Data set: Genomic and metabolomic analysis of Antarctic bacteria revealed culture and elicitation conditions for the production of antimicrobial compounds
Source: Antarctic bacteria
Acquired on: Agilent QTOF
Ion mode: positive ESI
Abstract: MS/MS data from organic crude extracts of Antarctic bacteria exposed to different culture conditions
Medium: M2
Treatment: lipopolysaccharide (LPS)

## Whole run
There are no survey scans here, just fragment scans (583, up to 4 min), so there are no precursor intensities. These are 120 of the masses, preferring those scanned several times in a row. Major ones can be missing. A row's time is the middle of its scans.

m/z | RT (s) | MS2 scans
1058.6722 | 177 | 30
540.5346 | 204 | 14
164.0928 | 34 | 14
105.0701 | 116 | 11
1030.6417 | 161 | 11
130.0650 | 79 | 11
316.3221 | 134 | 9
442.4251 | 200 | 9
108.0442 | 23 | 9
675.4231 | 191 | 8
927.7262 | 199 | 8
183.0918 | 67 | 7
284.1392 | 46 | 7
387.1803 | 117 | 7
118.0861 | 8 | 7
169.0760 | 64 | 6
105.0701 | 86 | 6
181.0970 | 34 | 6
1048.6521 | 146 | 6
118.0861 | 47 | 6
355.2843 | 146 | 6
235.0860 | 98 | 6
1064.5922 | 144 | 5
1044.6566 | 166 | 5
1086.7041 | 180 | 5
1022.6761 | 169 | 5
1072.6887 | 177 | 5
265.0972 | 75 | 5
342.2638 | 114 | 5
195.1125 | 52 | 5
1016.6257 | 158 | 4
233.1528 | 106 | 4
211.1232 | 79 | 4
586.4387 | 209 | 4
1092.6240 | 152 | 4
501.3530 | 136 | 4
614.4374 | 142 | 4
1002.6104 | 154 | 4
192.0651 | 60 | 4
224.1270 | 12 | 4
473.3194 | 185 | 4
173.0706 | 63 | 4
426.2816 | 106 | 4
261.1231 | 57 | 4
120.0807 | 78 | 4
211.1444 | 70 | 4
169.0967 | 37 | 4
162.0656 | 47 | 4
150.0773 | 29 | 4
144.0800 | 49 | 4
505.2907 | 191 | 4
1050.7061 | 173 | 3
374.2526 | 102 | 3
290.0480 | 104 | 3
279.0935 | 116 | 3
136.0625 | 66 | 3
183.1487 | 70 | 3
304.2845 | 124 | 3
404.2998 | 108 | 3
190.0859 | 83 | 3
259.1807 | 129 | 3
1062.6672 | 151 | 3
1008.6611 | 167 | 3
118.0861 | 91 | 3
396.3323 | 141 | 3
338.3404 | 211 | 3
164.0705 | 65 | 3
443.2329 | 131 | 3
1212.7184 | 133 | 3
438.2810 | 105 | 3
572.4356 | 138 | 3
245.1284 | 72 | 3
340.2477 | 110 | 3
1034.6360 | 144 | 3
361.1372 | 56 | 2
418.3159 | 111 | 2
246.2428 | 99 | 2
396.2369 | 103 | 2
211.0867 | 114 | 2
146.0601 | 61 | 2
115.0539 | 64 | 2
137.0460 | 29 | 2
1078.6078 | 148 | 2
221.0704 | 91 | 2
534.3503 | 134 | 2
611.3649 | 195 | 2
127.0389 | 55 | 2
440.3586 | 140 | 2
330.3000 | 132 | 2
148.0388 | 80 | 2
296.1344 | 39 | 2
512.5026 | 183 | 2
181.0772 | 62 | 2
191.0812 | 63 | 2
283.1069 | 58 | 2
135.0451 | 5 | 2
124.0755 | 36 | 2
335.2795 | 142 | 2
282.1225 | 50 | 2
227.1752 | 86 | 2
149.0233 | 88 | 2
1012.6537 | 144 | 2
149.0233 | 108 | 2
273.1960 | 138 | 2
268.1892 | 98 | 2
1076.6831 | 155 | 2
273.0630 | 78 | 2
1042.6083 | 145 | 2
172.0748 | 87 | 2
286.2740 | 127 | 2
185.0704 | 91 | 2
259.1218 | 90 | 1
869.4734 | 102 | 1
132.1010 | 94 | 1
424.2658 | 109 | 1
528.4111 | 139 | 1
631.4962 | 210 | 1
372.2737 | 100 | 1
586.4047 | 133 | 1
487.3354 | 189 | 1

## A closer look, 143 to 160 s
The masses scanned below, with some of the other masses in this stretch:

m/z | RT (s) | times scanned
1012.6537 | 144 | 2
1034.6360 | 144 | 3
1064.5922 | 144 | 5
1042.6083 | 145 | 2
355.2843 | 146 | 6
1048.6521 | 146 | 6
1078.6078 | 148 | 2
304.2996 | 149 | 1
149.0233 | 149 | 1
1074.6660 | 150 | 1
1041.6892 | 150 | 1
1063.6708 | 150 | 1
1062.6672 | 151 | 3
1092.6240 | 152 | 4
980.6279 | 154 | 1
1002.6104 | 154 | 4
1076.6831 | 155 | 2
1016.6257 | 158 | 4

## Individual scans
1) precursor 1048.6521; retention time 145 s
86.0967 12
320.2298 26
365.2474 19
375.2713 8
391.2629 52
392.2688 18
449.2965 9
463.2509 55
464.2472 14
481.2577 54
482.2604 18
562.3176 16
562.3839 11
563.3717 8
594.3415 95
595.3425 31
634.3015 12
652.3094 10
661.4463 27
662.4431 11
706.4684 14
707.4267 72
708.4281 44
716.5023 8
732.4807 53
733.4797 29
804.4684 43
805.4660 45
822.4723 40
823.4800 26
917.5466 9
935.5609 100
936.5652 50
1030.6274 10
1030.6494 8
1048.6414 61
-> Tentatively CC(C)CCCCCCCC(O)CC(=O)NC(CCC(=O)O)C(=O)NC(CC(C)C)C(=O)NC(CC(C)C)C(=O)NC(C(=O)NC(CC(=O)O)C(=O)NC(CC(C)C)C(=O)NC(CC(C)C)C(=O)O)C(C)C or a related isomer (C51H91N7O14, [M+Na]+).
Peaks:
- m/z 1048.6414 precursor
- m/z 1030.6274 C51H89N7NaO13+
- m/z 86.0967 C5H12N+
Chance of each structure for C51H91N7O14 [M+Na]+:
- CC(C)CCCCCCCC(O)CC(=O)NC(CCC(=O)O)C(=O)NC(CC(C)C)C(=O)NC(CC(C)C)C(=O)NC(C(=O)NC(CC(=O)O)C(=O)NC(CC(C)C)C(=O)NC(CC(C)C)C(=O)O)C(C)C 23%
- other 77%

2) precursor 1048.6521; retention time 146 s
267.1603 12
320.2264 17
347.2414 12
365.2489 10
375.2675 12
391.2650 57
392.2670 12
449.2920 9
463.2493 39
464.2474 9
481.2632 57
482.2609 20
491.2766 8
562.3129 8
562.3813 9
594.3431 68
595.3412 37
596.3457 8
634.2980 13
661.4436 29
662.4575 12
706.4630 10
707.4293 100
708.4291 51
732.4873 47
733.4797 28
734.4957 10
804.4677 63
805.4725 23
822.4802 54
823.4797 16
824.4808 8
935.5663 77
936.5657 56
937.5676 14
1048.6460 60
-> Tentatively CC(C)CCCCCCCC(O)CC(=O)NC(CCC(=O)O)C(=O)NC(CC(C)C)C(=O)NC(CC(C)C)C(=O)NC(C(=O)NC(CC(=O)O)C(=O)NC(CC(C)C)C(=O)NC(CC(C)C)C(=O)O)C(C)C or a related isomer (C51H91N7O14, [M+Na]+).
Peaks:
- m/z 1048.6460 precursor
- m/z 320.2264 C13H30N5O4+
Chance of each structure for C51H91N7O14 [M+Na]+:
- CC(C)CCCCCCCC(O)CC(=O)NC(CCC(=O)O)C(=O)NC(CC(C)C)C(=O)NC(CC(C)C)C(=O)NC(C(=O)NC(CC(=O)O)C(=O)NC(CC(C)C)C(=O)NC(CC(C)C)C(=O)O)C(C)C 23%
- other 77%

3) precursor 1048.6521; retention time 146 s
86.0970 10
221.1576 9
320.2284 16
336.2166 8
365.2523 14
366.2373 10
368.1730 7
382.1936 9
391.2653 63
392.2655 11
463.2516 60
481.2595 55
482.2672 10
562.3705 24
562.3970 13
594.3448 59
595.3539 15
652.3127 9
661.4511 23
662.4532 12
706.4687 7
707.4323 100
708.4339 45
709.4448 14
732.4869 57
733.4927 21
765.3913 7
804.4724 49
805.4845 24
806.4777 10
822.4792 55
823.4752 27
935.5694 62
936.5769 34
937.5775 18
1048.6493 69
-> Tentatively CC(C)CCCCCCCC(O)CC(=O)NC(CCC(=O)O)C(=O)NC(CC(C)C)C(=O)NC(CC(C)C)C(=O)NC(C(=O)NC(CC(=O)O)C(=O)NC(CC(C)C)C(=O)NC(CC(C)C)C(=O)O)C(C)C or a related isomer (C51H91N7O14, [M+Na]+). A better scan would help confirm this.
Peaks:
- m/z 1048.6493 precursor
- m/z 86.0970 C5H12N+
Chance of each structure for C51H91N7O14 [M+Na]+:
- CC(C)CCCCCCCC(O)CC(=O)NC(CCC(=O)O)C(=O)NC(CC(C)C)C(=O)NC(CC(C)C)C(=O)NC(C(=O)NC(CC(=O)O)C(=O)NC(CC(C)C)C(=O)NC(CC(C)C)C(=O)O)C(C)C 16%
- other 84%

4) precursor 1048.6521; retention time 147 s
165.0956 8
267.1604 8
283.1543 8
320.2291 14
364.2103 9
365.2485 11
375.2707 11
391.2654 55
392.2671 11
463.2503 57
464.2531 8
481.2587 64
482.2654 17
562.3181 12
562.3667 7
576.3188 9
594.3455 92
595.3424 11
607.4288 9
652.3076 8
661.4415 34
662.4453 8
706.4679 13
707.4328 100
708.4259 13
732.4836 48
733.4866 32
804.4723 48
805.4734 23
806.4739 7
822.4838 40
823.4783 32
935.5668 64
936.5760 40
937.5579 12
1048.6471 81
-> Tentatively CC(C)CCCCCCCC(O)CC(=O)NC(CCC(=O)O)C(=O)NC(CC(C)C)C(=O)NC(CC(C)C)C(=O)NC(C(=O)NC(CC(=O)O)C(=O)NC(CC(C)C)C(=O)NC(CC(C)C)C(=O)O)C(C)C or a related isomer (C51H91N7O14, [M+Na]+).
Chance of each structure for C51H91N7O14 [M+Na]+:
- CC(C)CCCCCCCC(O)CC(=O)NC(CCC(=O)O)C(=O)NC(CC(C)C)C(=O)NC(CC(C)C)C(=O)NC(C(=O)NC(CC(=O)O)C(=O)NC(CC(C)C)C(=O)NC(CC(C)C)C(=O)O)C(C)C 23%
- other 77%

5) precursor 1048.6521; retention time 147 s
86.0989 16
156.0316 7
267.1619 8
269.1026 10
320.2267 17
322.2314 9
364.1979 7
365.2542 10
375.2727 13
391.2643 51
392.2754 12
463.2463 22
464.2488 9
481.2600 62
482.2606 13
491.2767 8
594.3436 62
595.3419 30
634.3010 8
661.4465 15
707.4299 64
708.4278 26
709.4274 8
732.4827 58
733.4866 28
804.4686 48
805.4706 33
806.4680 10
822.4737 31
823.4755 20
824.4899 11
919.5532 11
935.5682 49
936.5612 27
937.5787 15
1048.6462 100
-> Tentatively CC(C)CCCCCCCC(O)CC(=O)NC(CCC(=O)O)C(=O)NC(CC(C)C)C(=O)NC(CC(C)C)C(=O)NC(C(=O)NC(CC(=O)O)C(=O)NC(CC(C)C)C(=O)NC(CC(C)C)C(=O)O)C(C)C or a related isomer (C51H91N7O14, [M+Na]+).
Peaks:
- m/z 1048.6462 precursor
- m/z 267.1619 C16H19N4+
Chance of each structure for C51H91N7O14 [M+Na]+:
- CC(C)CCCCCCCC(O)CC(=O)NC(CCC(=O)O)C(=O)NC(CC(C)C)C(=O)NC(CC(C)C)C(=O)NC(C(=O)NC(CC(=O)O)C(=O)NC(CC(C)C)C(=O)NC(CC(C)C)C(=O)O)C(C)C 23%
- other 77%

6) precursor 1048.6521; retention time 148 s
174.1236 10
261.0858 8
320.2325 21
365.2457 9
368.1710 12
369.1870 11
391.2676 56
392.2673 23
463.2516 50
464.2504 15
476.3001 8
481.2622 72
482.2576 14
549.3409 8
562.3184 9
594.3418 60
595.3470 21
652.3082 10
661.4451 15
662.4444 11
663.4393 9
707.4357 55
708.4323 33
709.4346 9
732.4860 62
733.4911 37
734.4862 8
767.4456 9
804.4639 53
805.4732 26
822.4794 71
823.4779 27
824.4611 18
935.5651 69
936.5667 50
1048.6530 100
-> Tentatively CC(C)CCCCCCCC(O)CC(=O)NC(CCC(=O)O)C(=O)NC(CC(C)C)C(=O)NC(CC(C)C)C(=O)NC(C(=O)NC(CC(=O)O)C(=O)NC(CC(C)C)C(=O)NC(CC(C)C)C(=O)O)C(C)C or a related isomer (C51H91N7O14, [M+Na]+).
Chance of each structure for C51H91N7O14 [M+Na]+:
- CC(C)CCCCCCCC(O)CC(=O)NC(CCC(=O)O)C(=O)NC(CC(C)C)C(=O)NC(CC(C)C)C(=O)NC(C(=O)NC(CC(=O)O)C(=O)NC(CC(C)C)C(=O)NC(CC(C)C)C(=O)O)C(C)C 23%
- other 77%

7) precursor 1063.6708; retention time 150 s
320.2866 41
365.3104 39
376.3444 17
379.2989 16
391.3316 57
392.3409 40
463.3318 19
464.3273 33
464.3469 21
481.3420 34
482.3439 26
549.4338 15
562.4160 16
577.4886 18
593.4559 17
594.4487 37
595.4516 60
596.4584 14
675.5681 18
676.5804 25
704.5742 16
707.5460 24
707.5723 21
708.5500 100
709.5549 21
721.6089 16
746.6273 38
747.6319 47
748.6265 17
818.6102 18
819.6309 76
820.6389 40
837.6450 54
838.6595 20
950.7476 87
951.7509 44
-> C52H93N7NaO14+; most likely C52H93N7O14 as [M+Na]+. No structure assigned. What was isolated is the M+1 isotope of that ion.

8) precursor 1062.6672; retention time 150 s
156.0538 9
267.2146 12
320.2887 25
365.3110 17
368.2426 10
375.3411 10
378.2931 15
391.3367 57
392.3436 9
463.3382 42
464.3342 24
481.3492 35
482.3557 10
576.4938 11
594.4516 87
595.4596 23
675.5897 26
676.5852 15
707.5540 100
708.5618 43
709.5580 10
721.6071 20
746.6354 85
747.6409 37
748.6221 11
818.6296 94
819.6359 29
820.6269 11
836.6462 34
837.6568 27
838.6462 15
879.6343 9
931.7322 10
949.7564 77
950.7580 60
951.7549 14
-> C52H93N7NaO14+; most likely C52H93N7O14 as [M+Na]+. No structure assigned. A better scan would help confirm this.

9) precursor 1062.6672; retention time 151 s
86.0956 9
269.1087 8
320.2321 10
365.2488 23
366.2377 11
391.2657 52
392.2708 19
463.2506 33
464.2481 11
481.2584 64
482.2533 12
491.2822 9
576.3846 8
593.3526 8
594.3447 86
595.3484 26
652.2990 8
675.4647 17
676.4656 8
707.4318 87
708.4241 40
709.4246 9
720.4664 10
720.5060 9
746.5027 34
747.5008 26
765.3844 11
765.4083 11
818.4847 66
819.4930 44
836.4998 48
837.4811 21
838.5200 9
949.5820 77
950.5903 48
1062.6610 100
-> C52H93N7NaO14+; most likely C52H93N7O14 as [M+Na]+. No structure assigned.
Peaks:
- m/z 1062.6610 precursor
- m/z 86.0956 C5H12N+

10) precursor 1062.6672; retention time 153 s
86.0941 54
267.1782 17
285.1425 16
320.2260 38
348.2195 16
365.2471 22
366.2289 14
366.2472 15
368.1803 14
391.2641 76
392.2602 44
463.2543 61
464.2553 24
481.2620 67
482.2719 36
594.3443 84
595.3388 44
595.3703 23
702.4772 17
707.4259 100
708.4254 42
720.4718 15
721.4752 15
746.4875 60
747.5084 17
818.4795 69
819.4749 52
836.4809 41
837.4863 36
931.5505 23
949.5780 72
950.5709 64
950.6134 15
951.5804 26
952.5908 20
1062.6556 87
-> C52H93N7NaO14+; most likely C52H93N7O14 as [M+Na]+. No structure assigned. A better scan would help confirm this.
Peaks:
- m/z 1062.6556 precursor
- m/z 320.2260 C13H30N5O4+

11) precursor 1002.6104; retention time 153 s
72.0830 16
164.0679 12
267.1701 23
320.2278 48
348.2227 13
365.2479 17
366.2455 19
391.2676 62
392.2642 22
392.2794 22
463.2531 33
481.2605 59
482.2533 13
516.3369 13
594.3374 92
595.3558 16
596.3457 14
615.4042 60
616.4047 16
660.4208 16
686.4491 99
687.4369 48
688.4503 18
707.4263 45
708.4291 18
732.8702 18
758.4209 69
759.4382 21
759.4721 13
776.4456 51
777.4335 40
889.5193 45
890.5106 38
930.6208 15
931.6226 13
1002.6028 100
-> Tentatively CC(C)CCCCCCC1CC(=O)NC(CCC(=O)O)C(=O)NC(CC(C)C)C(=O)NC(CC(C)C)C(=O)NC(C(C)C)C(=O)NC(CC(=O)O)C(=O)NC(CC(C)C)C(=O)NC(C(C)C)C(=O)O1 or a related isomer (C49H85N7O13, [M+Na]+). Likely class: Peptidomimetics. A better scan would help confirm this.

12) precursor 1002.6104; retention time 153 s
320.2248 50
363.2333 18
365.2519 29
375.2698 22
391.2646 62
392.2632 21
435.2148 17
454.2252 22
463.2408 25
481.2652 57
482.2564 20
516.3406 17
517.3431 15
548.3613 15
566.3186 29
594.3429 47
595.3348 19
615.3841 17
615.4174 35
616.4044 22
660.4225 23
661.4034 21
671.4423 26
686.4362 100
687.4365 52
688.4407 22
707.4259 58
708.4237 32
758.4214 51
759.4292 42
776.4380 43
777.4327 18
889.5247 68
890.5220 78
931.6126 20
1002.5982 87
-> Tentatively CC(C)CCCCCCC1CC(=O)NC(CCC(=O)O)C(=O)NC(CC(C)C)C(=O)NC(CC(C)C)C(=O)NC(C(C)C)C(=O)NC(CC(=O)O)C(=O)NC(CC(C)C)C(=O)NC(C(C)C)C(=O)O1 or a related isomer (C49H85N7O13, [M+Na]+). Likely class: Peptidomimetics. A better scan would help confirm this.

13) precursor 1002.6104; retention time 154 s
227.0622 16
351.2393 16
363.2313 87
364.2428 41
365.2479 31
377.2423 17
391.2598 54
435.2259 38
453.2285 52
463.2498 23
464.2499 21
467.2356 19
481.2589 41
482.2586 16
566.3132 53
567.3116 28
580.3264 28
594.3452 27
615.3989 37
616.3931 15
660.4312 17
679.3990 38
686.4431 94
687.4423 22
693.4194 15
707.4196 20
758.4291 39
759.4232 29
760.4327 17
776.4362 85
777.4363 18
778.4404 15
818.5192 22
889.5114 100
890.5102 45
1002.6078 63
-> Tentatively CC(C)CCCCCCC1CC(=O)NC(CCC(=O)O)C(=O)NC(CC(C)C)C(=O)NC(CC(C)C)C(=O)NC(C(C)C)C(=O)NC(CC(=O)O)C(=O)NC(CC(C)C)C(=O)NC(C(C)C)C(=O)O1 or a related isomer (C49H85N7O13, [M+Na]+). Likely class: Peptidomimetics. A better scan would help confirm this.

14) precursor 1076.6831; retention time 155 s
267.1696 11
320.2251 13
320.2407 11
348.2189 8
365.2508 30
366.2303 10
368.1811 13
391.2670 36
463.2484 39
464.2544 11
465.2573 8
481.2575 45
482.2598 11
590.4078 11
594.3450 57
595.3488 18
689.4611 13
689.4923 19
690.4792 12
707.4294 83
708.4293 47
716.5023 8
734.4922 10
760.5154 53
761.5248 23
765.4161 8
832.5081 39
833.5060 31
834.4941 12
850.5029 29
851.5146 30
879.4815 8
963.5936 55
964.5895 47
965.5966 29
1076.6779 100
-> C53H95N7NaO14+; most likely C53H95N7O14 as [M+Na]+. No structure assigned.
Peaks:
- m/z 1076.6779 precursor
- m/z 320.2251 C13H30N5O4+

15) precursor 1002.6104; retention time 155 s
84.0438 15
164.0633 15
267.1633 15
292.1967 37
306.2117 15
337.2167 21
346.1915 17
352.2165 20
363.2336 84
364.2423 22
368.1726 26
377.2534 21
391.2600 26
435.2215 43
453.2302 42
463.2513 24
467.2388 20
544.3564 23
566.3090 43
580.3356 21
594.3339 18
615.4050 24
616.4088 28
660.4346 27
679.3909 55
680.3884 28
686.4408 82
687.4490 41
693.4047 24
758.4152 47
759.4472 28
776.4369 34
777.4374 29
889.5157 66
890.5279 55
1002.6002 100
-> Tentatively CC(C)CCCCCCC1CC(=O)NC(CCC(=O)O)C(=O)NC(CC(C)C)C(=O)NC(CC(C)C)C(=O)NC(C(C)C)C(=O)NC(CC(=O)O)C(=O)NC(CC(C)C)C(=O)NC(C(C)C)C(=O)O1 or a related isomer (C49H85N7O13, [M+Na]+). Likely class: Peptidomimetics. A better scan would help confirm this.
Peaks:
- m/z 1002.6002 precursor
- m/z 267.1633 C9H23N4O5+
- m/z 84.0438 C4H6NO+

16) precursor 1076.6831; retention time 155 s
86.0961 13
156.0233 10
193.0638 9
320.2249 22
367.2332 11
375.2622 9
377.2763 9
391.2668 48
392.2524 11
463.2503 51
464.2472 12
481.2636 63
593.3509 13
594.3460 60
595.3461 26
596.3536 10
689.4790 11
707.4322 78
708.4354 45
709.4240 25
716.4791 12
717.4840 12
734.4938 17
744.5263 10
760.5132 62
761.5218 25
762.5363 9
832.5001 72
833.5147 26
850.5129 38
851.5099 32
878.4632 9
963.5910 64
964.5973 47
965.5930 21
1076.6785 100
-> C53H95N7NaO14+; most likely C53H95N7O14 as [M+Na]+. No structure assigned.
Peaks:
- m/z 1076.6785 precursor
- m/z 878.4632 C41H69N5NaO14+
- m/z 86.0961 C5H12N+

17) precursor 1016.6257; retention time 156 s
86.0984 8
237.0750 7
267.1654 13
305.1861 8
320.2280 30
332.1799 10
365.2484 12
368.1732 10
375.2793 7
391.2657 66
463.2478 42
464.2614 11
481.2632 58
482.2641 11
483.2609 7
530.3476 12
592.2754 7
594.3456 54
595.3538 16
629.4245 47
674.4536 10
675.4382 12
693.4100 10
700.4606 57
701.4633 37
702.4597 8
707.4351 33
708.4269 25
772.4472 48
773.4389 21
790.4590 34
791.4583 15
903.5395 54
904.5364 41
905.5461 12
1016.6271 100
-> C50H87N7NaO13+; most likely C50H87N7O13 as [M+Na]+. No structure assigned. Likely class: Peptidomimetics.

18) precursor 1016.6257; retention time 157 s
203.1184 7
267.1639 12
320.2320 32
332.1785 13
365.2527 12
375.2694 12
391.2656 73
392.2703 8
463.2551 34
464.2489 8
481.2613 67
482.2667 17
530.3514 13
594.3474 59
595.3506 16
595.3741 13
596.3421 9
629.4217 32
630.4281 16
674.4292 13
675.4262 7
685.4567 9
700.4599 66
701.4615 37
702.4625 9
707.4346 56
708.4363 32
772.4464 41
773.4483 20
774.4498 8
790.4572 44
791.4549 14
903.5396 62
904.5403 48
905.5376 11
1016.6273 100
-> C50H87N7NaO13+; most likely C50H87N7O13 as [M+Na]+. No structure assigned. Likely class: Peptidomimetics.
Peaks:
- m/z 1016.6273 precursor
- m/z 267.1639 C9H23N4O5+
- m/z 203.1184 C12H15N2O+

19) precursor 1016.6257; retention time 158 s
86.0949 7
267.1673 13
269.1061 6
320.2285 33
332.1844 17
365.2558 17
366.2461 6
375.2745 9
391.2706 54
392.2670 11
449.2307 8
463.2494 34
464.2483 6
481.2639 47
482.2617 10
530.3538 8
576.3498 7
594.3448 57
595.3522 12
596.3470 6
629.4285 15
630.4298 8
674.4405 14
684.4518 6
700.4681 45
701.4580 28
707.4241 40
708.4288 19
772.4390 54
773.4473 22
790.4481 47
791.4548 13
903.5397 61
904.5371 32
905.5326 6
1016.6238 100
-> C50H87N7NaO13+; most likely C50H87N7O13 as [M+Na]+. No structure assigned. Likely class: Peptidomimetics.
Peaks:
- m/z 1016.6238 precursor
- m/z 86.0949 C5H12N+

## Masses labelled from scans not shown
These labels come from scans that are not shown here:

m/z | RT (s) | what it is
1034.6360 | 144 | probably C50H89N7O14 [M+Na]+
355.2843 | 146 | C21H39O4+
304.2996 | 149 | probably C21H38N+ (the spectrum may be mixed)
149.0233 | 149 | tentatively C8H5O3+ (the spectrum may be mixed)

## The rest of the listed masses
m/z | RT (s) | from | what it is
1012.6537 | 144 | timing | probably [M+H]+ of the molecule that gives 1034.6360 (C50H89N7O14)
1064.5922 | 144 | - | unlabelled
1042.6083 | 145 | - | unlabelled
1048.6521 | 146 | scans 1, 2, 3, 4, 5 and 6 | tentatively CC(C)CCCCCCCC(O)CC(=O)NC(CCC(=O)O)C(=O)NC(CC(C)C)C(=O)NC(CC(C)C)C(=O)NC(C(=O)NC(CC(=O)O)C(=O)NC(CC(C)C)C(=O)NC(CC(C)C)C(=O)O)C(C)C or an isomer, C51H91N7O14 [M+Na]+
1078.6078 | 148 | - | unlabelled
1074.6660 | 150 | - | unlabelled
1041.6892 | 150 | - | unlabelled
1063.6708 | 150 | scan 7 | perhaps an isotope peak of C52H93N7NaO14+
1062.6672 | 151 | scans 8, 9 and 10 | probably C52H93N7O14 [M+Na]+
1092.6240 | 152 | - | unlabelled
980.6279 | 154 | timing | probably [M+H]+ of the molecule that gives 1002.6104 (C49H85N7O13)
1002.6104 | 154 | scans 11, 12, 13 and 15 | tentatively CC(C)CCCCCCC1CC(=O)NC(CCC(=O)O)C(=O)NC(CC(C)C)C(=O)NC(CC(C)C)C(=O)NC(C(C)C)C(=O)NC(CC(=O)O)C(=O)NC(CC(C)C)C(=O)NC(C(C)C)C(=O)O1 or an isomer, C49H85N7O13 [M+Na]+
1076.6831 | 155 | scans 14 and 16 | probably C53H95N7O14 [M+Na]+
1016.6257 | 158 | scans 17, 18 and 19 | probably C50H87N7O13 [M+Na]+

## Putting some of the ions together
- At 144 s, 2 masses probably come from one molecule, C50H89N7O14: 1034.6360 [M+Na]+ and 1012.6537 [M+H]+.
- At 154 s, 2 masses probably come from one molecule, tentatively CC(C)CCCCCCC1CC(=O)NC(CCC(=O)O)C(=O)NC(CC(C)C)C(=O)NC(CC(C)C)C(=O)NC(C(C)C)C(=O)NC(CC(=O)O)C(=O)NC(CC(C)C)C(=O)NC(C(C)C)C(=O)O1 or an isomer (C49H85N7O13): 1002.6104 [M+Na]+ and 980.6279 [M+H]+.